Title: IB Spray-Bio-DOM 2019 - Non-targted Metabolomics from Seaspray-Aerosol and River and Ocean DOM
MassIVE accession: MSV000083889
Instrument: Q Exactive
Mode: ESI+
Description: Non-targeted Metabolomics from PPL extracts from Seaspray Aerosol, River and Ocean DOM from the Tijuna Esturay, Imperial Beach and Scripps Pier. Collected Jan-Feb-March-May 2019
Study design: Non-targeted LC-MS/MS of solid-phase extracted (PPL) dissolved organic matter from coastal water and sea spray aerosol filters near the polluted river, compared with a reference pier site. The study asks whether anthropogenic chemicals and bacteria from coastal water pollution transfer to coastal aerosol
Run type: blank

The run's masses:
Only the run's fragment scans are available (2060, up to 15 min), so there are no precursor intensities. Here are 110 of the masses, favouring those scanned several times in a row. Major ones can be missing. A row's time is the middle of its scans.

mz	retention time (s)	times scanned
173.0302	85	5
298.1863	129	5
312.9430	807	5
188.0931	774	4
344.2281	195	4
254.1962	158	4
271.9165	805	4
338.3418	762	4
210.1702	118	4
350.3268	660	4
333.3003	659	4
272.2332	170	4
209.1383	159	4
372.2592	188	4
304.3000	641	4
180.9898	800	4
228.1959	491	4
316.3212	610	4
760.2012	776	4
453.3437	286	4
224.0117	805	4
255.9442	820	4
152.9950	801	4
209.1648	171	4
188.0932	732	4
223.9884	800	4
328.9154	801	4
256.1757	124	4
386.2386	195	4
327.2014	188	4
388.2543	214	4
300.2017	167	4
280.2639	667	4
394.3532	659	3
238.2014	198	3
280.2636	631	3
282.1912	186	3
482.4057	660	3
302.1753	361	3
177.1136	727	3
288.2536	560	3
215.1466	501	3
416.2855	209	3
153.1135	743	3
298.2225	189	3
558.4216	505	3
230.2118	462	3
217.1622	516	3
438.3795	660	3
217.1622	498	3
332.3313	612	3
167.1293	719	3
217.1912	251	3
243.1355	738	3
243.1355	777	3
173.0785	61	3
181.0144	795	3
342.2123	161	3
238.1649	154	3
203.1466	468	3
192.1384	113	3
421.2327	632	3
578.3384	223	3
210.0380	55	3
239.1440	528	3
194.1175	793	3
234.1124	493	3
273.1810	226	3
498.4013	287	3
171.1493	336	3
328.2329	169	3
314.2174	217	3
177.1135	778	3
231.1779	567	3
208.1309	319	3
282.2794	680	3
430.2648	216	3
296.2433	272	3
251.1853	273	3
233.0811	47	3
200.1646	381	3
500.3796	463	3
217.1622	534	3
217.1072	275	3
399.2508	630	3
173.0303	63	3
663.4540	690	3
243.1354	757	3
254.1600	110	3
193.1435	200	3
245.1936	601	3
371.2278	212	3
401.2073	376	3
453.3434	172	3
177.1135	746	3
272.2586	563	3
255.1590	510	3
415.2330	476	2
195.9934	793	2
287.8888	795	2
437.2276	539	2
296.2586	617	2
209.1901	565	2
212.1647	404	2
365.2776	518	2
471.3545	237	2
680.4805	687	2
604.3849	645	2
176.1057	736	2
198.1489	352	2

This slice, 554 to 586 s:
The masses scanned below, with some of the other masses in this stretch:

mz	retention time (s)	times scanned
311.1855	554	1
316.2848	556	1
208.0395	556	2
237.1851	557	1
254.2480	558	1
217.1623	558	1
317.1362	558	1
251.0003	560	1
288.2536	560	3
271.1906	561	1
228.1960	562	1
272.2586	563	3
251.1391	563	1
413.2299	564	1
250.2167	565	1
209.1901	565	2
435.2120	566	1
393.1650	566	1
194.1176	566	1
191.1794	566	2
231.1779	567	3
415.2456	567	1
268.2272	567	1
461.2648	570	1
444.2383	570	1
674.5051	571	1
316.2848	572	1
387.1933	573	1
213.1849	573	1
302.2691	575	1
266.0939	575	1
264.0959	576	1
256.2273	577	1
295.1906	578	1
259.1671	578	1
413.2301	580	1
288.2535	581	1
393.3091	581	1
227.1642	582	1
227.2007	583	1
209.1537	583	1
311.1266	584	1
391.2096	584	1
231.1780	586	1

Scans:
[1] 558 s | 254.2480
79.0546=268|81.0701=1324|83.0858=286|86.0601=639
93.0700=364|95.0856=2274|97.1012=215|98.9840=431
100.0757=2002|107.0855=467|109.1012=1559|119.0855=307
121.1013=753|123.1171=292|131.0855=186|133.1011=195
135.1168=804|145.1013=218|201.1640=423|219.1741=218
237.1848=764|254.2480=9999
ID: Composition C16H32NO+; not identified further.
Fragment ions:
- 79.0546: C6H7+
- 81.0701: C6H9+
- 83.0858: C6H11+
- 86.0601: C4H8NO+
- 93.0700: C7H9+
- 95.0856: C7H11+
- 97.1012: C7H13+
- 100.0757: C5H10NO+
- 107.0855: C8H11+
- 109.1012: C8H13+
- 119.0855: C9H11+
- 121.1013: C9H13+
- 123.1171: C9H15+
- 133.1011: C10H13+
- 135.1168: C10H15+
- 254.2480: C16H32NO+ precursor

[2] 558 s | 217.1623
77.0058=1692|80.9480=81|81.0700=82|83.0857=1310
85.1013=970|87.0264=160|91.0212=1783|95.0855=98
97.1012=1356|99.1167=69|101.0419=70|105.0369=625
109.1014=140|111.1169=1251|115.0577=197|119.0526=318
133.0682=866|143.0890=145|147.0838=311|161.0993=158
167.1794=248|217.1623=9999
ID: C12H25OS+; most likely C12H24OS as [M+H]+. No structure assigned.
Fragment ions:
- 77.0058: C2H5OS+
- 81.0700: C6H9+
- 83.0857: C6H11+
- 85.1013: C6H13+
- 87.0264: C4H7S+
- 91.0212: C3H7OS+
- 95.0855: C7H11+
- 97.1012: C7H13+
- 105.0369: C4H9OS+
- 109.1014: C8H13+
- 111.1169: C8H15+
- 115.0577: C6H11S+
- 119.0526: C5H11OS+
- 133.0682: C6H13OS+
- 143.0890: C8H15S+
- 147.0838: C7H15OS+
- 161.0993: C8H17OS+
- 167.1794: C12H23+
- 217.1623: C12H25OS+ precursor

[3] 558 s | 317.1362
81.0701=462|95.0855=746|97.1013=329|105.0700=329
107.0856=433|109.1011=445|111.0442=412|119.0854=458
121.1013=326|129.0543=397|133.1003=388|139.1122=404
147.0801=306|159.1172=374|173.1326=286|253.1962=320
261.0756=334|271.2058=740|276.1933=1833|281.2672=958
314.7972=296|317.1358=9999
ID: C16H22NaO5+; most likely C16H22O5 as [M+Na]+. No structure assigned. A better scan would help confirm this.
Fragment ions:
- 81.0701: C6H9+
- 95.0855: C7H11+
- 97.1013: C7H13+
- 105.0700: C8H9+
- 107.0856: C8H11+
- 109.1011: C8H13+
- 111.0442: C6H7O2+
- 119.0854: C9H11+
- 121.1013: C9H13+
- 129.0543: C6H9O3+
- 139.1122: C9H15O+
- 147.0801: C10H11O+
- 159.1172: C12H15+
- 173.1326: C13H17+
- 317.1358: C16H22NaO5+ precursor

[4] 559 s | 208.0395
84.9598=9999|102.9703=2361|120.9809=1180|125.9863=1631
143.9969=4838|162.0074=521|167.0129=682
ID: Likely calcium adduct ion: CaC7H10N3O2+.

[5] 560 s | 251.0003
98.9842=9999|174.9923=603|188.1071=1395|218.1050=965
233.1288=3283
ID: C6H14Cl2O4P+; most likely C6H13Cl2O4P as [M+H]+. No structure assigned. A better scan would help confirm this.
Chance of each structure for C6H13Cl2O4P [M+H]+:
- Bis-(1-chloro-2-propyl) phosphate, CC(CCl)OP(=O)(O)OC(C)CCl (0.28)
- something else (0.72)

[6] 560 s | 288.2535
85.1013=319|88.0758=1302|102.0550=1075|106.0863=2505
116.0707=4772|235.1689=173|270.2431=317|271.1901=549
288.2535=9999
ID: [M+H]+ of C16H33NO3; a weak lead is 2-(dodecylamino)-3-hydroxybutanoic acid, CCCCCCCCCCCCNC(C(=O)O)C(C)O or something close to it.
Fragment ions:
- 85.1013: C6H13+
- 88.0758: C4H10NO+
- 102.0550: C4H8NO2+
- 106.0863: C4H12NO2+
- 116.0707: C5H10NO2+
- 270.2431: C16H32NO2+
- 288.2535: C16H34NO3+ precursor

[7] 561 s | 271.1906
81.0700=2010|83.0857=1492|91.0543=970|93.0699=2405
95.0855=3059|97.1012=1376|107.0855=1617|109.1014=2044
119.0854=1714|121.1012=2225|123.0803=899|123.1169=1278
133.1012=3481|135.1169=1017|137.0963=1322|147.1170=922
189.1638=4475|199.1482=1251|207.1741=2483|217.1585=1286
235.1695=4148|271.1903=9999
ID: C15H27O4+; most likely C15H26O4 as [M+H]+. No structure assigned. Likely class: Fatty Acyls.
Fragment ions:
- 81.0700: C6H9+
- 83.0857: C6H11+
- 91.0543: C7H7+
- 93.0699: C7H9+
- 95.0855: C7H11+
- 97.1012: C7H13+
- 107.0855: C8H11+
- 109.1014: C8H13+
- 119.0854: C9H11+
- 121.1012: C9H13+
- 123.0803: C8H11O+
- 123.1169: C9H15+
- 133.1012: C10H13+
- 135.1169: C10H15+
- 137.0963: C9H13O+
- 147.1170: C11H15+
- 189.1638: C14H21+
- 199.1482: C15H19+
- 207.1741: C14H23O+
- 217.1585: C15H21O+
- 235.1695: C15H23O2+
- 271.1903: C15H27O4+ precursor

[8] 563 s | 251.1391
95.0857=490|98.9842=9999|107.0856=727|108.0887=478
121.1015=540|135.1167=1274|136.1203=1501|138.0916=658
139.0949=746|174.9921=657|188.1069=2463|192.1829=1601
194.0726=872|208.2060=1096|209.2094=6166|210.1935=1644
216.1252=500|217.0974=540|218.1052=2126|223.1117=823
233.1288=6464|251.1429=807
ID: Tentative composition C13H19N2O3+. Some main peaks are unassigned, so the spectrum may be mixed.

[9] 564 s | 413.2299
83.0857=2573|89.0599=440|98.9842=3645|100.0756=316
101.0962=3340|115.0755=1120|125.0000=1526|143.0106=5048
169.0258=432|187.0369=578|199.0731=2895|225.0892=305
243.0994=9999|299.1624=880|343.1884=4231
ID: C18H38O8P+; most likely C18H37O8P as [M+H]+. No structure assigned. Likely class: Organic phosphoric acids and derivatives.
Fragment ions:
- 83.0857: C6H11+
- 89.0599: C4H9O2+
- 98.9842: H4O4P+
- 101.0962: C6H13O+
- 115.0755: C6H11O2+
- 125.0000: C2H6O4P+
- 143.0106: C2H8O5P+
- 169.0258: C4H10O5P+
- 187.0369: C4H12O6P+
- 199.0731: C6H16O5P+
- 243.0994: C8H20O6P+
- 299.1624: C12H28O6P+
- 343.1884: C14H32O7P+
Chance of each structure for C18H37O8P [M+H]+:
- bis(2-butoxyethyl) 2-(4-oxobutoxy)ethyl phosphate, CCCCOCCOP(=O)(OCCOCCCC)OCCOCCCC=O (0.07)
- CCCCOCCOP(=O)(OCCOCCCC)OCCOCCC(C)=O (in silico) (0.07)
- something else (0.86)

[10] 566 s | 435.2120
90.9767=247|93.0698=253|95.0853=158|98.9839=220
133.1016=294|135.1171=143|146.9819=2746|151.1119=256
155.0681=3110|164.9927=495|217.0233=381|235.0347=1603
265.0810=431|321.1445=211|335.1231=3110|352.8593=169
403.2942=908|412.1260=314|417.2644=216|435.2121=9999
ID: Comes out with scan 9, and the two masses fit one molecule, C18H37O8P, as [M+H]+ there and [M+Na]+ here. The ion is then C18H37NaO8P+.
Fragment ions:
- 146.9819: C2H5NaO4P+
- 155.0681: C6H12NaO3+
- 164.9927: C2H7NaO5P+
- 217.0233: C6H11NaO5P+
- 235.0347: C6H13NaO6P+
- 321.1445: C12H27NaO6P+
- 335.1231: C12H25NaO7P+
- 435.2121: C18H37NaO8P+ precursor

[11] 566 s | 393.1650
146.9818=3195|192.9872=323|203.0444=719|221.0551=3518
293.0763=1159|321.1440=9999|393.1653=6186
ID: C15H31NaO8P+; most likely C15H31O8P as [M+Na]+. No structure assigned. Likely class: Organic phosphoric acids and derivatives.
Fragment ions:
- 146.9818: C2H5NaO4P+
- 203.0444: C6H13NaO4P+
- 221.0551: C6H15NaO5P+
- 293.0763: C9H19NaO7P+
- 321.1440: C12H27NaO6P+
- 393.1653: C15H31NaO8P+ precursor
Chance of each structure for C15H31O8P [M+Na]+:
- 2-[bis(2-butoxyethoxy)phosphoryloxy]ethyl formate, CCCCOCCOP(=O)(OCCOC=O)OCCOCCCC (0.28)
- CCCCOCCOP(=O)(OCCOCCCC)OCCC(=O)O (in silico) (0.13)
- something else (0.59)

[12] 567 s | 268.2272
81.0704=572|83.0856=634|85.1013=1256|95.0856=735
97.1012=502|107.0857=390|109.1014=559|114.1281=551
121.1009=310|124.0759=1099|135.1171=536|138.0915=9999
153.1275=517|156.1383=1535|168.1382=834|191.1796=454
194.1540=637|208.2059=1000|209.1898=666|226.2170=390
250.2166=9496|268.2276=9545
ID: Composition C16H30NO2+; not identified further.
Fragment ions:
- 81.0704: C6H9+
- 83.0856: C6H11+
- 85.1013: C6H13+
- 95.0856: C7H11+
- 97.1012: C7H13+
- 109.1014: C8H13+
- 114.1281: C7H16N+
- 124.0759: C7H10NO+
- 135.1171: C10H15+
- 138.0915: C8H12NO+
- 153.1275: C10H17O+
- 156.1383: C9H18NO+
- 168.1382: C10H18NO+
- 191.1796: C14H23+
- 194.1540: C12H20NO+
- 208.2059: C14H26N+
- 209.1898: C14H25O+
- 250.2166: C16H28NO+
- 268.2276: C16H30NO2+ precursor

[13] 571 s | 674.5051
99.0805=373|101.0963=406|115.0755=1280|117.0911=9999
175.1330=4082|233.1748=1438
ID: Likely PPG (11), CC(O)COC(C)COC(C)COC(C)COC(C)COC(C)COC(C)COC(C)COC(C)COC(C)COC(C)CO (C33H68O12, [M+NH4]+). Likely class: Organooxygen compounds.
Fragment ions:
- 101.0963: C6H13O+
- 115.0755: C6H11O2+
- 117.0911: C6H13O2+
- 175.1330: C9H19O3+
- 233.1748: C12H25O4+
Chance of each structure for C33H68O12 [M+NH4]+:
- PPG (11), CC(O)COC(C)COC(C)COC(C)COC(C)COC(C)COC(C)COC(C)COC(C)COC(C)COC(C)CO (0.71)
- something else (0.29)

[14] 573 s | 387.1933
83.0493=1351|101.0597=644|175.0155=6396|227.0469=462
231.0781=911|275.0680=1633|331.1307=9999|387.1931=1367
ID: Mass differences fit C4H8 to 331.1307. Formula candidates: C19H32O6P+ 0.60; C24H28NaO3+ 0.10. Assuming C19H32O6P+: peaks explained: 331.1307 C15H24O6P+, 275.0680 C11H16O6P+, 231.0781 C10H16O4P+, 227.0469 C10H12O4P+, 175.0155 C6H8O4P+, 101.0597 C5H9O2+, 83.0493 C5H7O+. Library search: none.

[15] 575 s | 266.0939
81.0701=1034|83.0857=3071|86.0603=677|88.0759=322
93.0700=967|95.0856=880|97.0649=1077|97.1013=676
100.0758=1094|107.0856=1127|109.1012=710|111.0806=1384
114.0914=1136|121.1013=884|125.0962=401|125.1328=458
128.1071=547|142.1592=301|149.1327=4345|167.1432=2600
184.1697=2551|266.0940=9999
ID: Fragments with one fitting formula: 149.1327 C11H17+, 128.1071 C7H14NO+, 125.0962 C8H13O+, 121.1013 C9H13+, 114.0914 C6H12NO+, 111.0806 C7H11O+, 109.1012 C8H13+, 107.0856 C8H11+, 100.0758 C5H10NO+, 97.1013 C7H13+, 97.0649 C6H9O+, 95.0856 C7H11+, 93.0700 C7H9+, 88.0759 C4H10NO+, 86.0603 C4H8NO+, 83.0857 C6H11+, 81.0701 C6H9+. Formula: undetermined. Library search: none.

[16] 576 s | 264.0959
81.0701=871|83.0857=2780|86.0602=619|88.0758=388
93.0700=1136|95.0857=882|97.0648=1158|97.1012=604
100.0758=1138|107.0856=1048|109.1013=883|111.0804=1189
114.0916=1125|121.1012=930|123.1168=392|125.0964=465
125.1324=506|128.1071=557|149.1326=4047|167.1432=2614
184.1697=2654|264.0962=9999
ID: Fragments with one fitting formula: 128.1071 C7H14NO+, 114.0916 C6H12NO+, 111.0804 C7H11O+, 100.0758 C5H10NO+, 97.0648 C6H9O+, 88.0758 C4H10NO+, 86.0602 C4H8NO+, 83.0857 C6H11+, 81.0701 C6H9+. Formula: undetermined. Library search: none.

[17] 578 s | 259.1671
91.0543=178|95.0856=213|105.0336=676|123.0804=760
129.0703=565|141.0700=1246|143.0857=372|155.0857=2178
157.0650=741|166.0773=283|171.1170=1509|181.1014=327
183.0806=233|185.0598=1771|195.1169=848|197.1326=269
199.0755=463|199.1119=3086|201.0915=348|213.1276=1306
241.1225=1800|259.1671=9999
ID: Composition C15H24NaO2+; not identified further. This ion alone may not settle the call.

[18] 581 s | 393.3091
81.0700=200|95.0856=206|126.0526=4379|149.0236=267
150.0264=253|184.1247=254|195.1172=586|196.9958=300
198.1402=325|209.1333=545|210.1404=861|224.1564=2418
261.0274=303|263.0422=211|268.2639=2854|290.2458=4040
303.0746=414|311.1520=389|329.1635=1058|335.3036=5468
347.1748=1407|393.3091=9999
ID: [M+Na]+ of C21H42N2O3; a weak lead is Myristamidopropyl betaine, CCCCCCCCCCCCCC(=O)NCCC[N+](C)(C)CC(=O)[O-] or something close to it. Likely class: Carboxylic acids and derivatives.
Fragment ions:
- 126.0526: C4H9NNaO2+
- 268.2639: C17H34NO+
- 290.2458: C17H33NNaO+
- 335.3036: C19H40N2NaO+
- 393.3091: C21H42N2NaO3+ precursor

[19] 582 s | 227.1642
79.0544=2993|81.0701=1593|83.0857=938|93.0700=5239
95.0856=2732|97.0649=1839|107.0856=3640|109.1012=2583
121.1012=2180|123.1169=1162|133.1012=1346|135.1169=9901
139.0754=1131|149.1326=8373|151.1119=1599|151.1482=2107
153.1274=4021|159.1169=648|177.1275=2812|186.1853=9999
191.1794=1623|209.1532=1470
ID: Composition C13H23O3+; not identified further.
Fragment ions:
- 79.0544: C6H7+
- 81.0701: C6H9+
- 83.0857: C6H11+
- 93.0700: C7H9+
- 95.0856: C7H11+
- 97.0649: C6H9O+
- 107.0856: C8H11+
- 109.1012: C8H13+
- 121.1012: C9H13+
- 123.1169: C9H15+
- 133.1012: C10H13+
- 135.1169: C10H15+
- 139.0754: C8H11O2+
- 149.1326: C11H17+
- 151.1119: C10H15O+
- 151.1482: C11H19+
- 153.1274: C10H17O+
- 159.1169: C12H15+
- 177.1275: C12H17O+
- 209.1532: C13H21O2+

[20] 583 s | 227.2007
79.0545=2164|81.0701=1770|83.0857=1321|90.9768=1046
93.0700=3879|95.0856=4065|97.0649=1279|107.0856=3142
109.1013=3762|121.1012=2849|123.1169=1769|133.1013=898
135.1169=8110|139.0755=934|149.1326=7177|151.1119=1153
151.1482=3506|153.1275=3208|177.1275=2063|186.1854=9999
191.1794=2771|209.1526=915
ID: C14H27O2+; most likely C14H26O2 as [M+H]+. No structure assigned.
Fragment ions:
- 79.0545: C6H7+
- 81.0701: C6H9+
- 83.0857: C6H11+
- 93.0700: C7H9+
- 95.0856: C7H11+
- 97.0649: C6H9O+
- 107.0856: C8H11+
- 109.1013: C8H13+
- 121.1012: C9H13+
- 123.1169: C9H15+
- 149.1326: C11H17+
- 151.1482: C11H19+
- 153.1275: C10H17O+
- 191.1794: C14H23+

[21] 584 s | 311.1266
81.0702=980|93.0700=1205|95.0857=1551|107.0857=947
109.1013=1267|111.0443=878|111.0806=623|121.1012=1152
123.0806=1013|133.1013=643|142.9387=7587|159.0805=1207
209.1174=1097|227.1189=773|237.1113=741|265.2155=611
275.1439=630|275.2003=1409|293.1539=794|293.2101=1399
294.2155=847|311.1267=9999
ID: Fragments with one fitting formula: 133.1013 C10H13+, 123.0806 C8H11O+, 121.1012 C9H13+, 111.0806 C7H11O+, 111.0443 C6H7O2+, 109.1013 C8H13+, 107.0857 C8H11+, 95.0857 C7H11+, 93.0700 C7H9+, 81.0702 C6H9+. Formula: undetermined. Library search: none.

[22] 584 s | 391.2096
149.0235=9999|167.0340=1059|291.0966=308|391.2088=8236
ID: Tentative composition C20H32NaO6+.
Fragment ions:
- 149.0235: C8H5O3+
- 167.0340: C8H7O4+
- 391.2088: C20H32NaO6+ precursor

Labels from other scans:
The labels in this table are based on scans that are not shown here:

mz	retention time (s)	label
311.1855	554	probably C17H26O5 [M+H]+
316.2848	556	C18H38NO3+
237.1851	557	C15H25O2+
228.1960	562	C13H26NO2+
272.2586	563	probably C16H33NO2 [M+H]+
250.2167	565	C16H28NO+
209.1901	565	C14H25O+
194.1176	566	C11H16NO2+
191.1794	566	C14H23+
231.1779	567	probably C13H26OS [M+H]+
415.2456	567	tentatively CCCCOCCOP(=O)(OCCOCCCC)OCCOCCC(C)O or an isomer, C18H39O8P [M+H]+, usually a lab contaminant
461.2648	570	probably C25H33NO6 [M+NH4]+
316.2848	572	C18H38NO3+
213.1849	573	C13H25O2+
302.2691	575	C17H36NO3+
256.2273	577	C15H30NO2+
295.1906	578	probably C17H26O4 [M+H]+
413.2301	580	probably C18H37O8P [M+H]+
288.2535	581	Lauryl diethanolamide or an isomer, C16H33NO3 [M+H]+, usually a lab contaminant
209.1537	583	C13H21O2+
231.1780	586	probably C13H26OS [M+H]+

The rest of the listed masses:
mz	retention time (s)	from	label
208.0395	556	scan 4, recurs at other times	probably a calcium adduct ion (perhaps background, or a peak's tail)
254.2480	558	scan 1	C16H32NO+
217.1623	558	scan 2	probably C12H24OS [M+H]+
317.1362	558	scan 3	probably C16H22O5 [M+Na]+
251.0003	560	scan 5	probably C6H13Cl2O4P [M+H]+
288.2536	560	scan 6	tentatively 2-(dodecylamino)-3-hydroxybutanoic acid or an isomer, C16H33NO3 [M+H]+
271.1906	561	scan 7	probably C15H26O4 [M+H]+
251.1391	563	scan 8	tentatively C13H19N2O3+ (the spectrum may be mixed)
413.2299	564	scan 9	probably C18H37O8P [M+H]+
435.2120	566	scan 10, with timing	probably [M+Na]+ of the molecule that gives 413.2299 (C18H37O8P)
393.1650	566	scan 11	probably C15H31O8P [M+Na]+
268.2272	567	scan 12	C16H30NO2+
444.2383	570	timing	probably [M+H]+ of the molecule that gives 461.2648 (C25H33NO6)
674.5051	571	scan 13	likely PPG (11), C33H68O12 [M+NH4]+, usually a lab contaminant
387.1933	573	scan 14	unknown
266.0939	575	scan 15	unknown
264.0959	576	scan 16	unknown
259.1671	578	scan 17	probably C15H24NaO2+
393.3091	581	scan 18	tentatively Myristamidopropyl betaine or an isomer, C21H42N2O3 [M+Na]+, usually a lab contaminant
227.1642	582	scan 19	C13H23O3+
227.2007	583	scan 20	probably C14H26O2 [M+H]+
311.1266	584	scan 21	unknown
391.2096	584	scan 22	tentatively C20H32NaO6+

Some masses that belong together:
- At 564 s, 2 masses probably come from one molecule, C18H37O8P: 413.2299 [M+H]+ and 435.2120 [M+Na]+.
- At 570 s, 2 masses probably come from one molecule, C25H33NO6: 461.2648 [M+NH4]+ and 444.2383 [M+H]+.